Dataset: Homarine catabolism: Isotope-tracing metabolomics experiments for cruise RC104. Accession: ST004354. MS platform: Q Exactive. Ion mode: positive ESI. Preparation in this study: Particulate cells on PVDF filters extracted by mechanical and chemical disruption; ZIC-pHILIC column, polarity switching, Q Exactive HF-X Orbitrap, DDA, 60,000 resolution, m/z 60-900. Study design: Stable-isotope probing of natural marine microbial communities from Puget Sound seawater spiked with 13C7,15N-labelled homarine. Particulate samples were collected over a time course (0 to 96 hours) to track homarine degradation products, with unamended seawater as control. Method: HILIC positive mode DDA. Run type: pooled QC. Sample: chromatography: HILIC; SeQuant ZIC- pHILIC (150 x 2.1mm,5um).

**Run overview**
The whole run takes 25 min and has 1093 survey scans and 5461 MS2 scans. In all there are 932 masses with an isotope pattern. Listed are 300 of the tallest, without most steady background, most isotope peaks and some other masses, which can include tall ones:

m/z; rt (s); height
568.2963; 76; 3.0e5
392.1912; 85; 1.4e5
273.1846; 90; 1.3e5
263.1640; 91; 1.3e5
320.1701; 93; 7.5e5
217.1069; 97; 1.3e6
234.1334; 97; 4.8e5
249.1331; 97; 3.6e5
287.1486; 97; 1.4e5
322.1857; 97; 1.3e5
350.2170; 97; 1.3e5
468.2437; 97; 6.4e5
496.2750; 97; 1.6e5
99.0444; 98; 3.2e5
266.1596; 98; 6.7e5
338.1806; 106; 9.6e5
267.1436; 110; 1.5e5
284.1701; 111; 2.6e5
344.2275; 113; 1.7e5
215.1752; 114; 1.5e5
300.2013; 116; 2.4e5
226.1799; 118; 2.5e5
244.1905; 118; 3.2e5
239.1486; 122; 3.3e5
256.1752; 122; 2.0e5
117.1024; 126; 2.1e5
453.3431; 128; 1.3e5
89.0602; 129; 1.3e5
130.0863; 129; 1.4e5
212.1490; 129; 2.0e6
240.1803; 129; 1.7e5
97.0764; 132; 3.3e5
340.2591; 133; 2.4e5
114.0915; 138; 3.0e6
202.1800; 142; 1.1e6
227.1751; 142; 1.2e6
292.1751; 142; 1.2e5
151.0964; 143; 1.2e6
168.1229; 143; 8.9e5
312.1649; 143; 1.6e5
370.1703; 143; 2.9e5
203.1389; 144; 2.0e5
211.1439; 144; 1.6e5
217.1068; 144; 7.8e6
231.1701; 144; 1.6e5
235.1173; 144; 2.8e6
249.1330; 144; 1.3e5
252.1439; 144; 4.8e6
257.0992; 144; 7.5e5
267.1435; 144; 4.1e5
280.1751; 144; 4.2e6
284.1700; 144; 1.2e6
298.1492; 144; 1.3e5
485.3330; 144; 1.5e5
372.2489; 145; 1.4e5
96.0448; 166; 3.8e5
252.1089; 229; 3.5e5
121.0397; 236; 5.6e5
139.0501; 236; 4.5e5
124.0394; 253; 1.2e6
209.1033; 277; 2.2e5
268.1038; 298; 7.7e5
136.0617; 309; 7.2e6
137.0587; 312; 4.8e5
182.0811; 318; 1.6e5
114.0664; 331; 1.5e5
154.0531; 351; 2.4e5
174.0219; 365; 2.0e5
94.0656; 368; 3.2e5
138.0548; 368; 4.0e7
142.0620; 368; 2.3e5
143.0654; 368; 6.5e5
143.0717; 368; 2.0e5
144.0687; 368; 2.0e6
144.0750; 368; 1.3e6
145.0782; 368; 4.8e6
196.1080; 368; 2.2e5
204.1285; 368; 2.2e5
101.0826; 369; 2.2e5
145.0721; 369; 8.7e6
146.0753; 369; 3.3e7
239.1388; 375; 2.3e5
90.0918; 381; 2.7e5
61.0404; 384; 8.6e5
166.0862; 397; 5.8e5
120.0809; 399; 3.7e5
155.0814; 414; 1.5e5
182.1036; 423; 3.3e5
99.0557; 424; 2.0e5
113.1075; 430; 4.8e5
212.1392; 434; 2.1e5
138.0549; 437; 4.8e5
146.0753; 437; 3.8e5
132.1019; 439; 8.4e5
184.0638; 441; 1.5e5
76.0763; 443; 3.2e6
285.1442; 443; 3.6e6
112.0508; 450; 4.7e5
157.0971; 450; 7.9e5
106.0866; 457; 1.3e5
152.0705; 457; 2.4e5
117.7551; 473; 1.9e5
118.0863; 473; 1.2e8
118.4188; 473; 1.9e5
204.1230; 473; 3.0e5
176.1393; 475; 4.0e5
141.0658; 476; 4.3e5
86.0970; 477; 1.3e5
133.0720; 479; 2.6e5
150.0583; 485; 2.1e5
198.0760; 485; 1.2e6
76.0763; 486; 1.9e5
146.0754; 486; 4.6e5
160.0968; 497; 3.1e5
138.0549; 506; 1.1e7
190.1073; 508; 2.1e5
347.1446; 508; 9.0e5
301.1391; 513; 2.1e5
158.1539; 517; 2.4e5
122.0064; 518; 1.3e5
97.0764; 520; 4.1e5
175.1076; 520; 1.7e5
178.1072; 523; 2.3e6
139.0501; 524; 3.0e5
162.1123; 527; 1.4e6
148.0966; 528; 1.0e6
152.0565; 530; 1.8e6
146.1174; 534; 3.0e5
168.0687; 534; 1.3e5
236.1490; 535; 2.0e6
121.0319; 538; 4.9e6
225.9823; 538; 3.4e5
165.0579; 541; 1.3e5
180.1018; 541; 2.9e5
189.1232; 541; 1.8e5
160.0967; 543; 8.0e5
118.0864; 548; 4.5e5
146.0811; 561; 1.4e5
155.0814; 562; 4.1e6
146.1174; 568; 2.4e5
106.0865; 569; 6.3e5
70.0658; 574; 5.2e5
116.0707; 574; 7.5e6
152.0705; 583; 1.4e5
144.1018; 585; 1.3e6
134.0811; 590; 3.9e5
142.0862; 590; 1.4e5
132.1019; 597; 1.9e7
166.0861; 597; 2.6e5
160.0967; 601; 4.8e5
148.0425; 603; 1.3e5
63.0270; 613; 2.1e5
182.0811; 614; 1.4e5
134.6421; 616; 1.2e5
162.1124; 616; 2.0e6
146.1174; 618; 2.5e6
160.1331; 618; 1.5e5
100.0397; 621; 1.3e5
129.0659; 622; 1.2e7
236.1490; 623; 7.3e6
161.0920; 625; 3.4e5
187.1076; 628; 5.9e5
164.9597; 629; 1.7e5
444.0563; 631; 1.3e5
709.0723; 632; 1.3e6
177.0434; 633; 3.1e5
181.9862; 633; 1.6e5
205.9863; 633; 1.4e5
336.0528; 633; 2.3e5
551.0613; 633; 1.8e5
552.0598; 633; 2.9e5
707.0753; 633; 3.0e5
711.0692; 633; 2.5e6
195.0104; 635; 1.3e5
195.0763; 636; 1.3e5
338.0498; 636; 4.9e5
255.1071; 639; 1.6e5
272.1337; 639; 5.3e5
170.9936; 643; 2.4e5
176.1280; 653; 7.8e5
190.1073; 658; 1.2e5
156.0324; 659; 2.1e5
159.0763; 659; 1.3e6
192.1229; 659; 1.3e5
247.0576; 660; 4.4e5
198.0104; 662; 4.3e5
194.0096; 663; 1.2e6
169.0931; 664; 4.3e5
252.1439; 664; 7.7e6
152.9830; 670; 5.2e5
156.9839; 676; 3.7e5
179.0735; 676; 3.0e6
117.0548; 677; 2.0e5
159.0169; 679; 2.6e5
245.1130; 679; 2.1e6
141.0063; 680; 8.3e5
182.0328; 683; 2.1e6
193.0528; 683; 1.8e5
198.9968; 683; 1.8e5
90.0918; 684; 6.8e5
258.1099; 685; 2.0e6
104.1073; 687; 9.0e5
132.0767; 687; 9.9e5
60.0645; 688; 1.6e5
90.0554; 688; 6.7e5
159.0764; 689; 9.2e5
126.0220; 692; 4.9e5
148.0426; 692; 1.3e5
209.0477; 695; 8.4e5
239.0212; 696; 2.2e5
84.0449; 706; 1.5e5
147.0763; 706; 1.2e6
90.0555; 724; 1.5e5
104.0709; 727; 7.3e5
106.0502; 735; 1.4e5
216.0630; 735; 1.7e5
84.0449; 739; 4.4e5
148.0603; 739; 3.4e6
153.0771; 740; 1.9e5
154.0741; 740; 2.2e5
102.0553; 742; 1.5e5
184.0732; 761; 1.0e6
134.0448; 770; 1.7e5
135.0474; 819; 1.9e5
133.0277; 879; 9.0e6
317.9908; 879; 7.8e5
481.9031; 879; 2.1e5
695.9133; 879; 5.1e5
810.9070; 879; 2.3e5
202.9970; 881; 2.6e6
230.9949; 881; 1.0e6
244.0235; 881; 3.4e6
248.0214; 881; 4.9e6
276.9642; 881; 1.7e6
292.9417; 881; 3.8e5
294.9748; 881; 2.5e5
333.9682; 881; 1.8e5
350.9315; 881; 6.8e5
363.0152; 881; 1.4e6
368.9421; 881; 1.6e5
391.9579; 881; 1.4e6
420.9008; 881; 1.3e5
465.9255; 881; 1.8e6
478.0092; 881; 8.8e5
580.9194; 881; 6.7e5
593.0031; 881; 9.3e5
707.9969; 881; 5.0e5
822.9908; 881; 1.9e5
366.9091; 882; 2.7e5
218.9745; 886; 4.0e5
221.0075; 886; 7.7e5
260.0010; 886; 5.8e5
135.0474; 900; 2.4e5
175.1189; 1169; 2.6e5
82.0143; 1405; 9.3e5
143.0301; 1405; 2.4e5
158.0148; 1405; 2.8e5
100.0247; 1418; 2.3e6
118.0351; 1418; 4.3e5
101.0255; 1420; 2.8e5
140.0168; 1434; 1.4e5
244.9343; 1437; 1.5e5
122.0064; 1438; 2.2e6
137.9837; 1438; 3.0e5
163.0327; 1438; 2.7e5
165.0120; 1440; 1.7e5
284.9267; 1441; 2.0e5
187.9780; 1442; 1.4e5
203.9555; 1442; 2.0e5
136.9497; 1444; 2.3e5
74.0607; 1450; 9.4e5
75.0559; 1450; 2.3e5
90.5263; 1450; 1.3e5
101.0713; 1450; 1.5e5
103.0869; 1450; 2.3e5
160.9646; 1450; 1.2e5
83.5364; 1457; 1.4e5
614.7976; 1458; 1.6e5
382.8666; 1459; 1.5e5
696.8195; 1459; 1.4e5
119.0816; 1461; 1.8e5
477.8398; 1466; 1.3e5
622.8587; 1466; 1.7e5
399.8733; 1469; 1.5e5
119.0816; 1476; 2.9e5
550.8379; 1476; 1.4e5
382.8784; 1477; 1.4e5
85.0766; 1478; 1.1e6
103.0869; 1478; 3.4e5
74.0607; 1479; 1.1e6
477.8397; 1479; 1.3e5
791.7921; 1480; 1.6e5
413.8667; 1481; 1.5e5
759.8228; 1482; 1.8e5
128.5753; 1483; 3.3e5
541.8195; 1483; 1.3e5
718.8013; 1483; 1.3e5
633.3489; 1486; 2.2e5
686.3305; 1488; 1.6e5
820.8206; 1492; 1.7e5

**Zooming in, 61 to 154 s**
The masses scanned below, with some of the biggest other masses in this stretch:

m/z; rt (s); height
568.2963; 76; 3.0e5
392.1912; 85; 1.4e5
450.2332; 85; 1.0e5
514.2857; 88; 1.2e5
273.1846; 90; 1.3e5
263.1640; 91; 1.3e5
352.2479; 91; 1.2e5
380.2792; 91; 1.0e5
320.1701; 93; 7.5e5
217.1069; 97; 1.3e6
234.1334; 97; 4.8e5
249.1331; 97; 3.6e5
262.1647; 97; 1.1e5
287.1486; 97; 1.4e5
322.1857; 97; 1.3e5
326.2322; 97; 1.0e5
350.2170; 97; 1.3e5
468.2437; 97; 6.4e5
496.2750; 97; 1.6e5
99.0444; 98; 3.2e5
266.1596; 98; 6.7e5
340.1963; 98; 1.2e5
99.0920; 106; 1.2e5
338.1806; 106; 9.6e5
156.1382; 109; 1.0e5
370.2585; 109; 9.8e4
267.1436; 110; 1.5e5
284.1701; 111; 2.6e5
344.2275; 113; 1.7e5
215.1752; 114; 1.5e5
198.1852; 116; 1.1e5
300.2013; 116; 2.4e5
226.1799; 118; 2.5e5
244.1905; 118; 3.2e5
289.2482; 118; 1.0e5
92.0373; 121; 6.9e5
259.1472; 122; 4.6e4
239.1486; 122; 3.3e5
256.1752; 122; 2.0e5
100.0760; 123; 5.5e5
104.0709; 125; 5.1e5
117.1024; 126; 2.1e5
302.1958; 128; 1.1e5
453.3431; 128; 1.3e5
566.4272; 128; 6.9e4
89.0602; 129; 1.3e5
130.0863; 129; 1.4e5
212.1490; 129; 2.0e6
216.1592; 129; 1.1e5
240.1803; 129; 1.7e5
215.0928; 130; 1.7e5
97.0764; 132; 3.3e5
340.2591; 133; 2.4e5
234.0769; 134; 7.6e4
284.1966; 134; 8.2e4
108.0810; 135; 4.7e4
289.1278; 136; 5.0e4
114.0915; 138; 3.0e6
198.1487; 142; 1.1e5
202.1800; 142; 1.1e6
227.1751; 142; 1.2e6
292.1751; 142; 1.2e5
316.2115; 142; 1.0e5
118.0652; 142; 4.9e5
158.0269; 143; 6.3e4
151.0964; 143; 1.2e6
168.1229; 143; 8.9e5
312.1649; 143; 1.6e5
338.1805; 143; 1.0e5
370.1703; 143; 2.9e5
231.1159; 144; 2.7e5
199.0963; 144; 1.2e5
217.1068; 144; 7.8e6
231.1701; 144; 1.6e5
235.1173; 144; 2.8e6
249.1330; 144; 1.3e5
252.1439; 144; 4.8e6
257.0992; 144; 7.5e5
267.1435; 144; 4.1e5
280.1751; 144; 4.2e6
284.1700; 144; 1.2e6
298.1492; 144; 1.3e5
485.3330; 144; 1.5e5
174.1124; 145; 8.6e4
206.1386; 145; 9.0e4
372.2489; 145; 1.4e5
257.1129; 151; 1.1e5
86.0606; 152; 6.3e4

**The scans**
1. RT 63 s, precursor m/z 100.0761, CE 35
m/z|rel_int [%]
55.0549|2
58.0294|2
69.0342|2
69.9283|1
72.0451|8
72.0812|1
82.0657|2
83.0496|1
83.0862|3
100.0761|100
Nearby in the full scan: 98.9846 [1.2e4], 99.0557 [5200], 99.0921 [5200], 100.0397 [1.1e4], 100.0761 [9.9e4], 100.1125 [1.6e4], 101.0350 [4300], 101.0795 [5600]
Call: Neutral losses: H2O to 82.0657, C2H4 to 72.0451, CH5N to 69.0342, C3H6 to 58.0294. Low-mass fragments fit 83.0496 C5H7O+, 82.0657 C5H8N+, 72.0812 C4H10N+.

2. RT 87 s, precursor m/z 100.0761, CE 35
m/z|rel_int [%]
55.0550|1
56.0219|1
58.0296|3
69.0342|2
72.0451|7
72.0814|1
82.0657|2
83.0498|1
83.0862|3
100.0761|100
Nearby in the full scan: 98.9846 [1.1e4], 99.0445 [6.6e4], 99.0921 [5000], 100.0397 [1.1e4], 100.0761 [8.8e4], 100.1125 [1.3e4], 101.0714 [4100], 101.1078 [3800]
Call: Likely formula C5H9NO ([M+H]+, ion C5H10NO+).
Possible structures for C5H9NO [M+H]+ (probability):
- Butyl isocyanate, CCCCN=C=O 16%
- 4-ethylazetidin-2-one, CCC1CC(=O)N1 7%
- other 77%
Annotated peaks:
- 100.0761 precursor
- 83.0498 C5H7O+ loss of NH3
- 82.0657 C5H8N+ loss of H2O
- 72.0814 C4H10N+ loss of CO
- 72.0451 C3H6NO+ loss of C2H4
- 69.0342 C4H5O+ loss of CH5N
- 58.0296 C2H4NO+ loss of C3H6
- 55.0550 C4H7+ loss of CH3NO

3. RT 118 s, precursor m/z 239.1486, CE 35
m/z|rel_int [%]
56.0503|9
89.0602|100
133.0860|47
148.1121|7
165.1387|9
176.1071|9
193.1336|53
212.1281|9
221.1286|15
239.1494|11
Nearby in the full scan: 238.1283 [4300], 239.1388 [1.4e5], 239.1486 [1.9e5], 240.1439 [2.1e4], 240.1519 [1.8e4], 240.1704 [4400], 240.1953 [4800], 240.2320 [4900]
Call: Low-mass fragments fit 165.1387 C10H17N2+, 133.0860 C6H13O3+, 89.0602 C4H9O2+. Commonly read as 133.0860 (polyethylene glycol unit), 89.0602 (polyethylene glycol unit), though other structures fit.

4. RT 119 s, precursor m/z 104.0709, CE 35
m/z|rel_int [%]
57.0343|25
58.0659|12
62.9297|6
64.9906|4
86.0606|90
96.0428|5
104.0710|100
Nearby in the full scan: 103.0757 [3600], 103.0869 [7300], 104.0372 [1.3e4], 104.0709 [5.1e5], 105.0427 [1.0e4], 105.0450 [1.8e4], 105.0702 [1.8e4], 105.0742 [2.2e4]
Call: [M+H]+ of C4H9NO2, probably 3-aminoisobutanoic acid, CC(CN)C(=O)O.
Possible structures for C4H9NO2 [M+H]+ (probability):
- 3-aminoisobutanoic acid, CC(CN)C(=O)O 80%
- other 20%
Annotated peaks:
- 104.0710 precursor
- 86.0606 C4H8NO+ loss of H2O
- 58.0659 C3H8N+ loss of CH2O2
- 57.0343 C3H5O+ loss of CH5NO

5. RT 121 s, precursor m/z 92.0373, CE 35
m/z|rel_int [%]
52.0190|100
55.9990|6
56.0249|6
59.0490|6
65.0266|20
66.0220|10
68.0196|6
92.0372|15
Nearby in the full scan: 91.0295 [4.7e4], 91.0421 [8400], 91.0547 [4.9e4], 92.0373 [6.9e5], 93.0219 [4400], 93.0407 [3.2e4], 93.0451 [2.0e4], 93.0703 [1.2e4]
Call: Neutral losses: HCN to 65.0266.

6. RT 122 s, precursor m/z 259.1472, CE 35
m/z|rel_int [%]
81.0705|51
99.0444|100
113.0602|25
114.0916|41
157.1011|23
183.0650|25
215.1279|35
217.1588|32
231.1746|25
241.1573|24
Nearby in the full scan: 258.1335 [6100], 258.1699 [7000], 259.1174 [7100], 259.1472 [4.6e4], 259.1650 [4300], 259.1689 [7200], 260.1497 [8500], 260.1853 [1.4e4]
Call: Tentative formulas, best first: C12H23N2O2S+, score 0.57. Under C12H23N2O2S+: fragments: 157.1011 C12H13+, 114.0916 C6H12NO+, 113.0602 C6H9O2+, 99.0444 C5H7O2+, 81.0705 C6H9+.

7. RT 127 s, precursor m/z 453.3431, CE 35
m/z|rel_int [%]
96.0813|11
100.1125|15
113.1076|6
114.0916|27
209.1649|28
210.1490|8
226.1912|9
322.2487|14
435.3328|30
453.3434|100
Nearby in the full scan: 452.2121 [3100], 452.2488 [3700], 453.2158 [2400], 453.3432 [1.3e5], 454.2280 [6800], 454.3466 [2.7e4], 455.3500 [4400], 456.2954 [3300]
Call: Composition C24H45N4O4+; not identified further.
Annotated peaks:
- 453.3434 precursor
- 226.1912 C12H24N3O+
- 210.1490 C12H20NO2+
- 209.1649 C12H21N2O+
- 114.0916 C6H12NO+
- 113.1076 C6H13N2+
- 100.1125 C6H14N+
- 96.0813 C6H10N+

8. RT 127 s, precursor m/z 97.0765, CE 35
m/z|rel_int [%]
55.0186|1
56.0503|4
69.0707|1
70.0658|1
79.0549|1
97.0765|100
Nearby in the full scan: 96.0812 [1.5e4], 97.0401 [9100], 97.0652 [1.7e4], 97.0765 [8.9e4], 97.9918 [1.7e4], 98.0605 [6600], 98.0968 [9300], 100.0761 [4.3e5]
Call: Neutral losses: HCN to 70.0658.

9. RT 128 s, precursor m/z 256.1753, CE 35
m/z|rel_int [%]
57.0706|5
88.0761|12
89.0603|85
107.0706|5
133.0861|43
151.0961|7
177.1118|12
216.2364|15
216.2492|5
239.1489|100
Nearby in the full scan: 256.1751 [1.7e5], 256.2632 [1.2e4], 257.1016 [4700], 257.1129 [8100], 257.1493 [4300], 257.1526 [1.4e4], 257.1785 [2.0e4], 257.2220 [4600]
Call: [M+NH4]+ of C10H22O6, probably pentaethylene glycol, OCCOCCOCCOCCOCCO.
Possible structures for C10H22O6 [M+NH4]+ (probability):
- pentaethylene glycol, OCCOCCOCCOCCOCCO 88%
- other 12%
Annotated peaks:
- 239.1489 C10H23O6+ loss of NH3
- 177.1118 C8H17O4+ from *CCOCCOCCOCCO
- 151.0961 C6H15O4+ from *OCCOCCOCCO
- 133.0861 C6H13O3+ from *CCOCCOCCO
- 107.0706 C4H11O3+ from *OCCOCCO
- 89.0603 C4H9O2+ from *CCOCCO
- 57.0706 C4H9+

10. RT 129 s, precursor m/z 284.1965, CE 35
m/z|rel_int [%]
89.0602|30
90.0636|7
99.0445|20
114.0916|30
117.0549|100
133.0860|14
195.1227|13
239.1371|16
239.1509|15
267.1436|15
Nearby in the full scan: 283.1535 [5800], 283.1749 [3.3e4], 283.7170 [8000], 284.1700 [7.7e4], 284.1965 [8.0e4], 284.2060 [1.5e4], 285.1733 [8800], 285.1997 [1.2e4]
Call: Tentative composition C14H26N3O3+. A better scan would help confirm this. The spectrum may be mixed.
Annotated peaks:
- 117.0549 C5H9O3+
- 114.0916 C6H12NO+
- 99.0445 C5H7O2+

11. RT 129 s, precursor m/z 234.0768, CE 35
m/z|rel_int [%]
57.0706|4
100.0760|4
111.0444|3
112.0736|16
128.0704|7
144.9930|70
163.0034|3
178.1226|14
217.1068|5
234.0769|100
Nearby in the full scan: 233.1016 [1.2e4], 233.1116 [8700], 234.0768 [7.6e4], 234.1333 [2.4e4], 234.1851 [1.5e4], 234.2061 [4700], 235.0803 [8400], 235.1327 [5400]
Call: Tentatively C[N+](C)(CCO)CCCS(=O)(=O)[O-] (C7H17NO4S, [M+Na]+). Likely class: Organic sulfonic acids and derivatives.
Possible structures for C7H17NO4S [M+Na]+ (probability):
- C[N+](C)(CCO)CCCS(=O)(=O)[O-] 53%
- other 47%
Annotated peaks:
- 234.0769 precursor
- 163.0034 C3H8NaO4S+ loss of C4H9N
- 144.9930 C3H6NaO3S+ loss of C4H11NO
- 128.0704 C6H10NO2+
- 112.0736 C4H11NNaO+
- 111.0444 C6H7O2+
- 100.0760 C5H10NO+
- 57.0706 C4H9+

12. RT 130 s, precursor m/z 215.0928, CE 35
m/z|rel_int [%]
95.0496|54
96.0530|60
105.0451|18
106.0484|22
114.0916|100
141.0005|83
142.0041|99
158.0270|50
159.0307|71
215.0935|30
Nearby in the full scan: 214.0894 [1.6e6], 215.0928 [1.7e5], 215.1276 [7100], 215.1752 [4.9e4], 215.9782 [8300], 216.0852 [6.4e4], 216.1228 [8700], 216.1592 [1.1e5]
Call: Neutral losses: C4H8 to 159.0307. Low-mass fragments fit 105.0451 C6H5N2+, 95.0496 C6H7O+.

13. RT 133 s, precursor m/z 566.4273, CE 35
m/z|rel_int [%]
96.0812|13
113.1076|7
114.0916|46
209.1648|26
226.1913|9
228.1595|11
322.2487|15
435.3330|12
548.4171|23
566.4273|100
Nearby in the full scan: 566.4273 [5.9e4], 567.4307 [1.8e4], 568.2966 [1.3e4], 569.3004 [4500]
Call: Tentatively O=C1CCCCCNC(=O)CCCCCNC(=O)CCCCCNC(=O)CCCCCNC(=O)CCCCCN1 (C30H55N5O5, [M+H]+).
Possible structures for C30H55N5O5 [M+H]+ (probability):
- O=C1CCCCCNC(=O)CCCCCNC(=O)CCCCCNC(=O)CCCCCNC(=O)CCCCCN1 58%
- other 42%
Annotated peaks:
- 566.4273 precursor
- 548.4171 C30H54N5O4+ loss of H2O
- 435.3330 C24H43N4O3+
- 228.1595 C12H22NO3+
- 226.1913 C12H24N3O+
- 209.1648 C12H21N2O+
- 114.0916 C6H12NO+
- 113.1076 C6H13N2+
- 96.0812 C6H10N+

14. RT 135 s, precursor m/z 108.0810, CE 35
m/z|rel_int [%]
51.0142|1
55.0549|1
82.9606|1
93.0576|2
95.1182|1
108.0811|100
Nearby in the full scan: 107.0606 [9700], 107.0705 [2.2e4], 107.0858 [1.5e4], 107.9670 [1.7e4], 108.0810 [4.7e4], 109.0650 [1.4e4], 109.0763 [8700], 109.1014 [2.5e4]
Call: Tentative composition C7H10N+.
Possible structures for C7H9N [M+H]+ (probability):
- N-Methylaniline, CNc1ccccc1 41%
- other 59%
Annotated peaks:
- 108.0811 precursor
- 93.0576 C6H7N+•
- 55.0549 C4H7+ loss of C3H3N

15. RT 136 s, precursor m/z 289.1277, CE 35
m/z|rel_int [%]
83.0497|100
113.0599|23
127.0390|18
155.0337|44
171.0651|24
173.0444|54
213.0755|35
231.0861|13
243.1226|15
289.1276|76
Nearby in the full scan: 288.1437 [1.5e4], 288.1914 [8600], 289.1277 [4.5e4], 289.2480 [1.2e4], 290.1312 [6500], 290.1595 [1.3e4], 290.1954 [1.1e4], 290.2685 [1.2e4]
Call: Likely formula C13H20O7 ([M+H]+, ion C13H21O7+).
Possible structures for C13H20O7 [M+H]+ (probability):
- CC1(C)OCC(C2OC(=O)C3(CO)OC(C)(C)OC23)O1 20%
- CC1(C)OC2OC(COC=O)C3OC(C)(C)OC3C2O1 8%
- CC1(C)OCC(C2OC(=O)C(O)C3OC(C)(C)OC23)O1 7%
- other 65%
Annotated peaks:
- 289.1276 precursor
- 243.1226 C12H19O5+ loss of CH2O2
- 231.0861 C10H15O6+ loss of C3H6O
- 213.0755 C10H13O5+ loss of C3H8O2
- 173.0444 C7H9O5+
- 171.0651 C8H11O4+
- 155.0337 C7H7O4+
- 127.0390 C6H7O3+
- 113.0599 C6H9O2+
- 83.0497 C5H7O+

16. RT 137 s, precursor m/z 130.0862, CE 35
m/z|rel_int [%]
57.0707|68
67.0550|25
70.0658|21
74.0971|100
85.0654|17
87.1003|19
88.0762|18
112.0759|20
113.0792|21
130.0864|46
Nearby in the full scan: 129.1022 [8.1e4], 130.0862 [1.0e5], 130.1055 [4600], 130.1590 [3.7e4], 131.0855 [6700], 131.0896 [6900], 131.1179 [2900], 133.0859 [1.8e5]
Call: Likely formula C6H11NO2 ([M+H]+, ion C6H12NO2+).
Possible structures for C6H11NO2 [M+H]+ (probability):
- 2-iminohexanoic acid, CCCCC(=N)C(=O)O 7%
- 2-imino-3-methylpentanoic acid, CCC(C)C(=N)C(=O)O 7%
- N-(2-methylpropyl)-2-oxoacetamide, CC(C)CNC(=O)C=O 6%
- other 80%
Annotated peaks:
- 130.0864 precursor
- 112.0759 C6H10NO+ loss of H2O
- 88.0762 C4H10NO+ loss of C2H2O
- 85.0654 C5H9O+ loss of CH3NO
- 74.0971 C4H12N+ loss of C2O2
- 70.0658 C4H8N+ loss of C2H4O2
- 67.0550 C5H7+ loss of CH5NO2
- 57.0707 C4H9+ loss of C2H3NO2

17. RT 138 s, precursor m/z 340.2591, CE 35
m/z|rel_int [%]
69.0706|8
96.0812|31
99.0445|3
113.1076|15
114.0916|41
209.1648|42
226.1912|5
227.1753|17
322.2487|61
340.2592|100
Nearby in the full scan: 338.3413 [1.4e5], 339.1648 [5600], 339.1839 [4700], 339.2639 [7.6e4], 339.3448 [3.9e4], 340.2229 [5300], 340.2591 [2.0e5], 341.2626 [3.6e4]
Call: Composition C18H34N3O3+; not identified further.
Annotated peaks:
- 340.2592 precursor
- 227.1753 C12H23N2O2+
- 226.1912 C12H24N3O+
- 209.1648 C12H21N2O+
- 114.0916 C6H12NO+
- 113.1076 C6H13N2+
- 99.0445 C5H7O2+
- 96.0812 C6H10N+
- 69.0706 C5H9+

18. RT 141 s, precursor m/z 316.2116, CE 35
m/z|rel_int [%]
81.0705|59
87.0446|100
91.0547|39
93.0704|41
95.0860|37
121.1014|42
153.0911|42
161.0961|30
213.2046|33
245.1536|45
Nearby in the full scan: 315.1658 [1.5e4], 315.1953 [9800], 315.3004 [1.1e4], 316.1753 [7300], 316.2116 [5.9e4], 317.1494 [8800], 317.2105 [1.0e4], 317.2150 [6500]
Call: Tentative composition C16H30NO5+.
Annotated peaks:
- 245.1536 C16H21O2+
- 161.0961 C11H13O+
- 153.0911 C9H13O2+
- 121.1014 C9H13+
- 95.0860 C7H11+
- 93.0704 C7H9+
- 91.0547 C7H7+
- 87.0446 C4H7O2+
- 81.0705 C6H9+

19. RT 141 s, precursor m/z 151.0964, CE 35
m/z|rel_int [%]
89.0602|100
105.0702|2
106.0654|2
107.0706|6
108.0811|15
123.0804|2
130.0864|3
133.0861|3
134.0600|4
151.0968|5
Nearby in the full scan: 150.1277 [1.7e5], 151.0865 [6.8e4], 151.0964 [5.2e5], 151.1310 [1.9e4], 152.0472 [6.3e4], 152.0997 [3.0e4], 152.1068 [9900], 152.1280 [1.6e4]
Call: [M+H]+ of C6H14O4, probably Triethylene glycol, OCCOCCOCCO. Likely class: Organooxygen compounds.
Possible structures for C6H14O4 [M+H]+ (probability):
- Triethylene glycol, OCCOCCOCCO 77%
- other 23%
Annotated peaks:
- 151.0968 precursor
- 107.0706 C4H11O3+ loss of C2H4O
- 89.0602 C4H9O2+ from *CCOCCO

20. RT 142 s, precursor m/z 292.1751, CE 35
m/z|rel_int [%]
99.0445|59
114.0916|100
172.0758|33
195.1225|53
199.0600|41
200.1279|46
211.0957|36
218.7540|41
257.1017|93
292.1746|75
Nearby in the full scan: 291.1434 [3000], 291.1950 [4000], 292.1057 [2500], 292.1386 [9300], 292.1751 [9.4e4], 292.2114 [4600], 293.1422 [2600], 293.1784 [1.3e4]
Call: Tentative composition C13H26NO6+. The call may need more than this one scan.
Annotated peaks:
- 292.1746 precursor
- 200.1279 C10H18NO3+ loss of C3H8O3
- 195.1225 C8H19O5+ loss of C5H7NO
- 99.0445 C5H7O2+

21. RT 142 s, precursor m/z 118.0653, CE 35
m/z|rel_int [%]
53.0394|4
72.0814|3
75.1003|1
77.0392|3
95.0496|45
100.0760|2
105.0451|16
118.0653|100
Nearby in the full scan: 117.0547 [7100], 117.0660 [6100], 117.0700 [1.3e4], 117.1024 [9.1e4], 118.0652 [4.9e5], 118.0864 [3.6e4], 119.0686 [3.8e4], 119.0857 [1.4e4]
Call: Tentative composition C8H8N+.

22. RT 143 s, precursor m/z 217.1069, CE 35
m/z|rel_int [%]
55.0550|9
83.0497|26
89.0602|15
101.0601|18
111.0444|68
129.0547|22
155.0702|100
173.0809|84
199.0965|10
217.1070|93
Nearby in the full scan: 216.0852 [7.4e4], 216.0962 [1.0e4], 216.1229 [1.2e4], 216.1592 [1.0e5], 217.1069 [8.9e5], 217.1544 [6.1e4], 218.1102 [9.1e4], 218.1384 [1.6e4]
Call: Composition C10H17O5+; not identified further.
Annotated peaks:
- 217.1070 precursor
- 199.0965 C10H15O4+ loss of H2O
- 173.0809 C8H13O4+ loss of C2H4O
- 155.0702 C8H11O3+ loss of C2H6O2
- 129.0547 C6H9O3+ loss of C4H8O2
- 111.0444 C6H7O2+
- 101.0601 C5H9O2+
- 89.0602 C4H9O2+
- 83.0497 C5H7O+
- 55.0550 C4H7+

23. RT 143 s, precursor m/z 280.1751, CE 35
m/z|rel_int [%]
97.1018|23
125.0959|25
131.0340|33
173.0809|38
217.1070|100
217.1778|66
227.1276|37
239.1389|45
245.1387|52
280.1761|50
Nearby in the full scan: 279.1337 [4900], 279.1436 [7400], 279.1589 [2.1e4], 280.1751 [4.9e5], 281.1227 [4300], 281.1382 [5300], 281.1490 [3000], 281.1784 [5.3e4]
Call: Likely formula C12H22O6 ([M+NH4]+, ion C12H26NO6+).
Annotated peaks:
- 280.1761 precursor
- 245.1387 C12H21O5+ loss of H2O + NH3
- 227.1276 C12H19O4+ loss of 2 H2O + NH3
- 217.1070 C10H17O5+
- 131.0340 C5H7O4+
- 125.0959 C8H13O+
- 97.1018 C7H13+

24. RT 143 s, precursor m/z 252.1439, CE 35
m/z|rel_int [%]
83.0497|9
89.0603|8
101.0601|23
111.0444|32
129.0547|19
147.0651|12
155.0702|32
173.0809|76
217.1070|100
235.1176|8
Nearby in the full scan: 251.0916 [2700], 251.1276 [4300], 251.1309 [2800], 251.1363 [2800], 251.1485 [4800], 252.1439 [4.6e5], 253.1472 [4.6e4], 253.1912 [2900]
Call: Composition C10H22NO6+; not identified further.
Annotated peaks:
- 235.1176 C10H19O6+ loss of NH3
- 217.1070 C10H17O5+ loss of H2O + NH3
- 173.0809 C8H13O4+
- 155.0702 C8H11O3+
- 147.0651 C6H11O4+
- 129.0547 C6H9O3+
- 111.0444 C6H7O2+
- 101.0601 C5H9O2+
- 89.0603 C4H9O2+
- 83.0497 C5H7O+

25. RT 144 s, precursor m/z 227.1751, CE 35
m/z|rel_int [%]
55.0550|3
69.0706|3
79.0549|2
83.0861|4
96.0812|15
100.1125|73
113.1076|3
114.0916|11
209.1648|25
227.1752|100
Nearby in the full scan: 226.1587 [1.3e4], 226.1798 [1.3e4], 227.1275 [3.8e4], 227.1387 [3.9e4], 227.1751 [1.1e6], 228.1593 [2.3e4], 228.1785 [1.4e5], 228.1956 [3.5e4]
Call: Composition C12H23N2O2+; not identified further.
Annotated peaks:
- 227.1752 precursor
- 209.1648 C12H21N2O+ loss of H2O
- 114.0916 C6H12NO+
- 100.1125 C6H14N+
- 96.0812 C6H10N+
- 83.0861 C6H11+
- 69.0706 C5H9+
- 55.0550 C4H7+

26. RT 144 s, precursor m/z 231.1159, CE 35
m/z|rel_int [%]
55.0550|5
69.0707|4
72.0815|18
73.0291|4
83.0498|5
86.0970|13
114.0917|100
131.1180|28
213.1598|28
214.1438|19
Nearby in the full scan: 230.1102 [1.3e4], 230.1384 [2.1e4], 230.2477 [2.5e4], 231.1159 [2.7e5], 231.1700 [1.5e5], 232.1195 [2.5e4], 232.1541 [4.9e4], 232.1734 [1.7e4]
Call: Likely formula C10H15NO2S ([M+NH4]+, ion C10H19N2O2S+).
Annotated peaks:
- 131.1180 C6H15N2O+ loss of C4H4OS
- 114.0917 C6H12NO+
- 86.0970 C5H12N+
- 83.0498 C5H7O+
- 72.0815 C4H10N+
- 55.0550 C4H7+

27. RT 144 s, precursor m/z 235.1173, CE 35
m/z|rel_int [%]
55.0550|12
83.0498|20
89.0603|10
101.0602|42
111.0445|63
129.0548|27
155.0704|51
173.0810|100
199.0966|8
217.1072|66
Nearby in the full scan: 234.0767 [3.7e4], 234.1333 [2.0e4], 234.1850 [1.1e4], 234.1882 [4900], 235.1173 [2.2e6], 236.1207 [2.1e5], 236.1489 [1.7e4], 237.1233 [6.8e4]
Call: Appears at about the same time as scan 24, and together they fit one molecule, C10H18O6, as [M+NH4]+ there and [M+H]+ here. Tentatively 6-[2-(2-hydroxyethoxy)ethoxy]-6-oxohexanoic acid, O=C(O)CCCCC(=O)OCCOCCO (C10H18O6, [M+H]+).
Possible structures for C10H18O6 [M+H]+ (probability):
- 6-[2-(2-hydroxyethoxy)ethoxy]-6-oxohexanoic acid, O=C(O)CCCCC(=O)OCCOCCO 53%
- bis(2-hydroxyethyl) hexanedioate, O=C(CCCCC(=O)OCCO)OCCO 18%
- other 29%
Annotated peaks:
- 217.1072 C10H17O5+ loss of H2O
- 199.0966 C10H15O4+ loss of 2 H2O
- 173.0810 C8H13O4+ loss of C2H6O2
- 155.0704 C8H11O3+
- 129.0548 C6H9O3+
- 111.0445 C6H7O2+
- 101.0602 C5H9O2+
- 89.0603 C4H9O2+
- 83.0498 C5H7O+
- 55.0550 C4H7+

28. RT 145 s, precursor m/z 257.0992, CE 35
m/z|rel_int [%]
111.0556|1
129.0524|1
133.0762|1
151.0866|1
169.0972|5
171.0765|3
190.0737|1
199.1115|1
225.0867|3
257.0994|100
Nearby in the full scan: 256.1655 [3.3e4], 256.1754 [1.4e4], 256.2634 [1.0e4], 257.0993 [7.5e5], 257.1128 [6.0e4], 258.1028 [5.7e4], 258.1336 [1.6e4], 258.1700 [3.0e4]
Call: Appears at about the same time as scan 27, and together they fit one molecule, C10H18O6, as [M+H]+ there and [M+Na]+ here. So this ion is probably C10H18NaO6+.

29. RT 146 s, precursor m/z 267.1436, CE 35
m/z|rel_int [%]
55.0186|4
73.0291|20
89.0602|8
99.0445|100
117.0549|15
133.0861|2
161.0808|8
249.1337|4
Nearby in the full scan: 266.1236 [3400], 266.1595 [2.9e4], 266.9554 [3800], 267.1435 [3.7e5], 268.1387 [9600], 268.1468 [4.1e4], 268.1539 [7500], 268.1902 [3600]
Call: Composition C11H23O7+; not identified further.
Annotated peaks:
- 161.0808 C7H13O4+
- 117.0549 C5H9O3+
- 99.0445 C5H7O2+
- 89.0602 C4H9O2+
- 73.0291 C3H5O2+

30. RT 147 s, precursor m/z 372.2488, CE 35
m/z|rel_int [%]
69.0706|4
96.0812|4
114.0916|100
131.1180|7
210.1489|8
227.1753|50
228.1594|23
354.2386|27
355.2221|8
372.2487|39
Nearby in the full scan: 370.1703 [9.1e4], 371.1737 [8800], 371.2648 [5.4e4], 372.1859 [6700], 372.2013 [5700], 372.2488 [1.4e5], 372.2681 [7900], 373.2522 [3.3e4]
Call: Likely formula C18H33N3O5 ([M+H]+, ion C18H34N3O5+).
Possible structures for C18H33N3O5 [M+H]+ (probability):
- NC(=O)CCCCCNC(=O)CCCCCNC(=O)CCCCC(=O)O (in silico) 12%
- CC(=O)CCC(NC(=O)CCCCCNC(=O)CCCCCN)C(=O)O (in silico) 3%
- other 85%
Annotated peaks:
- 372.2487 precursor
- 354.2386 C18H32N3O4+ loss of H2O
- 228.1594 C12H22NO3+
- 227.1753 C12H23N2O2+
- 210.1489 C12H20NO2+
- 131.1180 C6H15N2O+
- 114.0916 C6H12NO+
- 96.0812 C6H10N+

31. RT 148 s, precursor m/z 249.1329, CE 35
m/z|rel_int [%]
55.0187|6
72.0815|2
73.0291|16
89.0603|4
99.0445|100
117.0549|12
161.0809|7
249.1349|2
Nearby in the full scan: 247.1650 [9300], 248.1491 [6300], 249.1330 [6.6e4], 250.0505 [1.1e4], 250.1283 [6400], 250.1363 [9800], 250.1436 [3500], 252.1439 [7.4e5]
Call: Appears at about the same time as scan 29, and together they fit one molecule, C11H22O7, as [M+H]+ there and [M+H-H2O]+ here. The ion is then C11H21O6+.
Annotated peaks:
- 249.1349 precursor
- 161.0809 C7H13O4+ loss of C4H8O2
- 117.0549 C5H9O3+
- 99.0445 C5H7O2+
- 89.0603 C4H9O2+
- 73.0291 C3H5O2+
- 55.0187 C3H3O+

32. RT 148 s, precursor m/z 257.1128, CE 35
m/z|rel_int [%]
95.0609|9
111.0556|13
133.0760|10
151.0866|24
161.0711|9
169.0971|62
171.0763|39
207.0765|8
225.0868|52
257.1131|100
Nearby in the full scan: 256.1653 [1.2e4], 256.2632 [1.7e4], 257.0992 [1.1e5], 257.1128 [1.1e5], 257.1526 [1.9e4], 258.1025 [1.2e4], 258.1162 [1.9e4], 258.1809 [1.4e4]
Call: Composition C11H17N2O5+; not identified further.
Annotated peaks:
- 257.1131 precursor
- 225.0868 C10H13N2O4+ loss of CH4O
- 207.0765 C10H11N2O3+
- 171.0763 C7H11N2O3+ loss of C4H6O2
- 169.0971 C8H13N2O2+ loss of C3H4O3
- 161.0711 C9H9N2O+
- 151.0866 C8H11N2O+
- 133.0760 C8H9N2+
- 111.0556 C5H7N2O+
- 95.0609 C5H7N2+

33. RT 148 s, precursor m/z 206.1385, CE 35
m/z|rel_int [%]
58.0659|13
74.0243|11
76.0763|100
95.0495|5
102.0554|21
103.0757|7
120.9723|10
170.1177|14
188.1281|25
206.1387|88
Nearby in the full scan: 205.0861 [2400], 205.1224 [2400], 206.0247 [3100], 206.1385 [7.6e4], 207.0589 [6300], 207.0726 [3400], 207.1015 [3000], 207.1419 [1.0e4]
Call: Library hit: Dexpanthenol; C9H19NO4; [M+H]+; CC(C)(CO)C(O)C(=O)NCCCO. Stereochemistry is not determined.
Annotated peaks:
- 206.1387 precursor
- 188.1281 C9H18NO3+ loss of H2O
- 170.1177 C9H16NO2+ loss of 2 H2O
- 103.0757 C5H11O2+ from *C(O)C(C)(C)CO
- 102.0554 C4H8NO2+ from *C(=O)NCCCO
- 95.0495 C6H7O+
- 76.0763 C3H10NO+
- 74.0243 C2H4NO2+
- 58.0659 C3H8N+

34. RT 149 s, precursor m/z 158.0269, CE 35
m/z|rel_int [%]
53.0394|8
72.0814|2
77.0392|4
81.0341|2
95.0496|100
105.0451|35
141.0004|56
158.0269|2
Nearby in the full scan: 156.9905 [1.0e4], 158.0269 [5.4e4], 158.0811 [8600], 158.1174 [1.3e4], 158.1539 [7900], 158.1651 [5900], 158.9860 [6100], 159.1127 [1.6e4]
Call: Composition C6H8NO2S+; not identified further. Likely class: Benzene and substituted derivatives.
Annotated peaks:
- 158.0269 precursor
- 141.0004 C6H5O2S+ loss of NH3
- 95.0496 C6H7O+ loss of HNOS
- 77.0392 C6H5+ loss of H3NO2S
- 53.0394 C4H5+

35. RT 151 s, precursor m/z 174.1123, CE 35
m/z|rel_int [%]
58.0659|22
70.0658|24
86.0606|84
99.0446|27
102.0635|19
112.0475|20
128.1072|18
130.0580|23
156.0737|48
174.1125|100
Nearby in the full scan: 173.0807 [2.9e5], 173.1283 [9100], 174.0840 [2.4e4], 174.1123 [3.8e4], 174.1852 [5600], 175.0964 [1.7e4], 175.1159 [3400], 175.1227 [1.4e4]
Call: Composition C8H16NO3+; not identified further.
Annotated peaks:
- 174.1125 precursor
- 128.1072 C7H14NO+ loss of CH2O2
- 99.0446 C5H7O2+ loss of C3H9NO
- 86.0606 C4H8NO+ loss of C4H8O2
- 70.0658 C4H8N+
- 58.0659 C3H8N+

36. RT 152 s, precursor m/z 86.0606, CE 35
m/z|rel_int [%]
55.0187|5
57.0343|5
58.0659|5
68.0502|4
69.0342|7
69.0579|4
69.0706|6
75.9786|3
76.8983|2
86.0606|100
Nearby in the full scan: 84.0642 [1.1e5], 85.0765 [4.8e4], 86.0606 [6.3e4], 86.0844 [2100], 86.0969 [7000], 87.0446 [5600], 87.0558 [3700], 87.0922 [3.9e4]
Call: Likely formula C4H7NO ([M+H]+, ion C4H8NO+).
Possible structures for C4H7NO [M+H]+ (probability):
- cyclopropanecarboxamide, NC(=O)C1CC1 7%
- Methacrylamide, C=C(C)C(N)=O 5%
- 2-(aminomethyl)prop-2-enal, C=C(C=O)CN 4%
- 2-(aminomethyl)cyclopropan-1-one, NCC1CC1=O 3%
- other 81%
Annotated peaks:
- 86.0606 precursor
- 69.0342 C4H5O+ loss of NH3
- 68.0502 C4H6N+ loss of H2O
- 58.0659 C3H8N+ loss of CO
- 57.0343 C3H5O+ loss of CH3N
- 55.0187 C3H3O+ loss of CH5N

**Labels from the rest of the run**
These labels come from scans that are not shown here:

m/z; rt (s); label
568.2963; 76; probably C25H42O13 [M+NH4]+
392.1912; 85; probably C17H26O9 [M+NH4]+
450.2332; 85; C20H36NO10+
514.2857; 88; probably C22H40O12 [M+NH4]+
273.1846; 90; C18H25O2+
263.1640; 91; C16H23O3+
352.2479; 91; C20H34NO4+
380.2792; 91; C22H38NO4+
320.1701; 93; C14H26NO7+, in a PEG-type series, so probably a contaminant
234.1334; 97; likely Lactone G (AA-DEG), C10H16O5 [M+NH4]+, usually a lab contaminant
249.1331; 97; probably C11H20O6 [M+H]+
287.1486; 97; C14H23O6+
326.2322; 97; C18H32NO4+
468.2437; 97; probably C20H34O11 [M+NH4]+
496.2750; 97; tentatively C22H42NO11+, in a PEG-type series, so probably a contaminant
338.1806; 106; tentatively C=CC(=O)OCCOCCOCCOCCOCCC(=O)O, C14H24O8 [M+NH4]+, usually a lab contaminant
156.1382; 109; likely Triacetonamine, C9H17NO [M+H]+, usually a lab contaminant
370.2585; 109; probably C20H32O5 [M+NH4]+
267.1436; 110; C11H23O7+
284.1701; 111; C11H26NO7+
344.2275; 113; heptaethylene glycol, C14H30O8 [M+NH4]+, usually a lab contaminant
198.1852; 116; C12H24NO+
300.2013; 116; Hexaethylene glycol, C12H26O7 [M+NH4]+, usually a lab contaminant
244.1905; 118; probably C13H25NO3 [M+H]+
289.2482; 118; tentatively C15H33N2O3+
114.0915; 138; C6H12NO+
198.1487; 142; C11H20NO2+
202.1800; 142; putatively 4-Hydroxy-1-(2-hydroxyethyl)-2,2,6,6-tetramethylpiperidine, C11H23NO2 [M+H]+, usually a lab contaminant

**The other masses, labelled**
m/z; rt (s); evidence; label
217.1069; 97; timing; probably [M+H]+ of the molecule that gives 234.1334 (likely Lactone G (AA-DEG)), usually a lab contaminant
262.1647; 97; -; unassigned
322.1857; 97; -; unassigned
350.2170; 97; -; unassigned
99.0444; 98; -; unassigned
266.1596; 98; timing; probably [M+NH4]+ of the molecule that gives 249.1331 (C11H20O6)
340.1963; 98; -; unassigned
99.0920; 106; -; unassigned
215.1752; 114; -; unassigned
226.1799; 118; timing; probably [M+H-H2O]+ of the molecule that gives 244.1905 (C13H25NO3)
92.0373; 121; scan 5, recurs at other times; unassigned (perhaps background, or a peak's tail)
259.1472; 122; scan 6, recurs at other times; unassigned (perhaps background, or a peak's tail)
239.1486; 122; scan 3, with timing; probably [M+H]+ of the molecule that gives 256.1752 (likely pentaethylene glycol), usually a lab contaminant
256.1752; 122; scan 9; likely pentaethylene glycol, C10H22O6 [M+NH4]+, usually a lab contaminant
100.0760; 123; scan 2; probably C5H9NO [M+H]+
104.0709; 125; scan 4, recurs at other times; likely 3-aminoisobutanoic acid, C4H9NO2 [M+H]+ (perhaps background, or a peak's tail)
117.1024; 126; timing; probably [M+NH4]+ of the molecule that gives 100.0760 (C5H9NO)
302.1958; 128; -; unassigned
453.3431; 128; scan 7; C24H45N4O4+
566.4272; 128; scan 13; tentatively O=C1CCCCCNC(=O)CCCCCNC(=O)CCCCCNC(=O)CCCCCNC(=O)CCCCCN1, C30H55N5O5 [M+H]+, usually a lab contaminant
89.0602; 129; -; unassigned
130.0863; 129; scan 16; probably C6H11NO2 [M+H]+
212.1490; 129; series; probably a PEG-type polymer or detergent, one of a series with steps of C2H4O
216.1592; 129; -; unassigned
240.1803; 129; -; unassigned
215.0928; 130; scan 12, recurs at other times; unassigned (perhaps background, or a peak's tail)
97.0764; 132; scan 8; unassigned
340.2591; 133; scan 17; C18H34N3O3+
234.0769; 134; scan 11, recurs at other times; tentatively C[N+](C)(CCO)CCCS(=O)(=O)[O-], C7H17NO4S [M+Na]+, usually a lab contaminant (perhaps background, or a peak's tail)
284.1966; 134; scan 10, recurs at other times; tentatively C14H26N3O3+ (the spectrum may be mixed) (perhaps background, or a peak's tail)
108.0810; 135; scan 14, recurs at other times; tentatively C7H10N+ (perhaps background, or a peak's tail)
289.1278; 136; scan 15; probably C13H20O7 [M+H]+
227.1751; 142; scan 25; C12H23N2O2+
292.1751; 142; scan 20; tentatively C13H26NO6+
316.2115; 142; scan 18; tentatively C16H30NO5+
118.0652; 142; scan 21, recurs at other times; tentatively C8H8N+ (perhaps background, or a peak's tail)
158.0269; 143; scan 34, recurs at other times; C6H8NO2S+ (perhaps background, or a peak's tail)
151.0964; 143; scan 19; likely Triethylene glycol, C6H14O4 [M+H]+, usually a lab contaminant
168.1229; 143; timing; probably [M+NH4]+ of the molecule that gives 151.0964 (likely Triethylene glycol), usually a lab contaminant
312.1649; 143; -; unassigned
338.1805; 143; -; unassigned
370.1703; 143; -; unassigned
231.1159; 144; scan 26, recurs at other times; probably C10H15NO2S [M+NH4]+ (perhaps background, or a peak's tail)
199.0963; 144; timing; probably [M+H-2H2O]+ of the molecule that gives 235.1173 (C10H18O6), usually a lab contaminant
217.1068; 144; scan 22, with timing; probably [M+H-H2O]+ of the molecule that gives 235.1173 (C10H18O6), usually a lab contaminant
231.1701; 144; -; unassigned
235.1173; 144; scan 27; tentatively 6-[2-(2-hydroxyethoxy)ethoxy]-6-oxohexanoic acid, C10H18O6 [M+H]+, usually a lab contaminant
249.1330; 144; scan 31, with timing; probably [M+H-H2O]+ of the molecule that gives 267.1435 (C11H22O7)
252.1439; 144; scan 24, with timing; probably [M+NH4]+ of the molecule that gives 235.1173 (C10H18O6), usually a lab contaminant
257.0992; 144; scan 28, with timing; probably [M+Na]+ of the molecule that gives 235.1173 (C10H18O6), usually a lab contaminant
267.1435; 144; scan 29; C11H23O7+, which with 284.1700 and 249.1330 fits [M+H]+ of C11H22O7
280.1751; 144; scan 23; probably C12H22O6 [M+NH4]+
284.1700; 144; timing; probably [M+NH4]+ of the molecule that gives 267.1435 (C11H22O7)
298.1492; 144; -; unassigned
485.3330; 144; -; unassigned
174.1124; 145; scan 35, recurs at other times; C8H16NO3+ (perhaps background, or a peak's tail)
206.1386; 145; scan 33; putatively Dexpanthenol, C9H19NO4 [M+H]+
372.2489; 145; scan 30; probably C18H33N3O5 [M+H]+
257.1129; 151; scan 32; C11H17N2O5+
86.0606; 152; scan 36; probably C4H7NO [M+H]+

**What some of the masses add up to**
- At 97 s, 2 masses probably come from one molecule, likely Lactone G (AA-DEG) (C10H16O5), usually a lab contaminant: 234.1334 [M+NH4]+ and 217.1069 [M+H]+.
- At 97 s, 2 masses probably come from one molecule, C11H20O6: 249.1331 [M+H]+ and 266.1596 [M+NH4]+.
- At 118 s, 2 masses probably come from one molecule, C13H25NO3: 244.1905 [M+H]+ and 226.1799 [M+H-H2O]+.
- At 122 s, 2 masses probably come from one molecule, likely pentaethylene glycol (C10H22O6), usually a lab contaminant: 256.1752 [M+NH4]+ and 239.1486 [M+H]+.
- At 123 s, 2 masses probably come from one molecule, C5H9NO: 100.0760 [M+H]+ and 117.1024 [M+NH4]+.
- At 143 s, 2 masses probably come from one molecule, likely Triethylene glycol (C6H14O4), usually a lab contaminant: 151.0964 [M+H]+ and 168.1229 [M+NH4]+.
- At 144 s, 5 masses probably come from one molecule, tentatively 6-[2-(2-hydroxyethoxy)ethoxy]-6-oxohexanoic acid (C10H18O6), usually a lab contaminant: 235.1173 [M+H]+, 257.0992 [M+Na]+, 252.1439 [M+NH4]+, 217.1068 [M+H-H2O]+ and 199.0963 [M+H-2H2O]+.
- At 144 s, 3 masses probably come from one molecule, C11H22O7: 267.1435 [M+H]+, 284.1700 [M+NH4]+ and 249.1330 [M+H-H2O]+.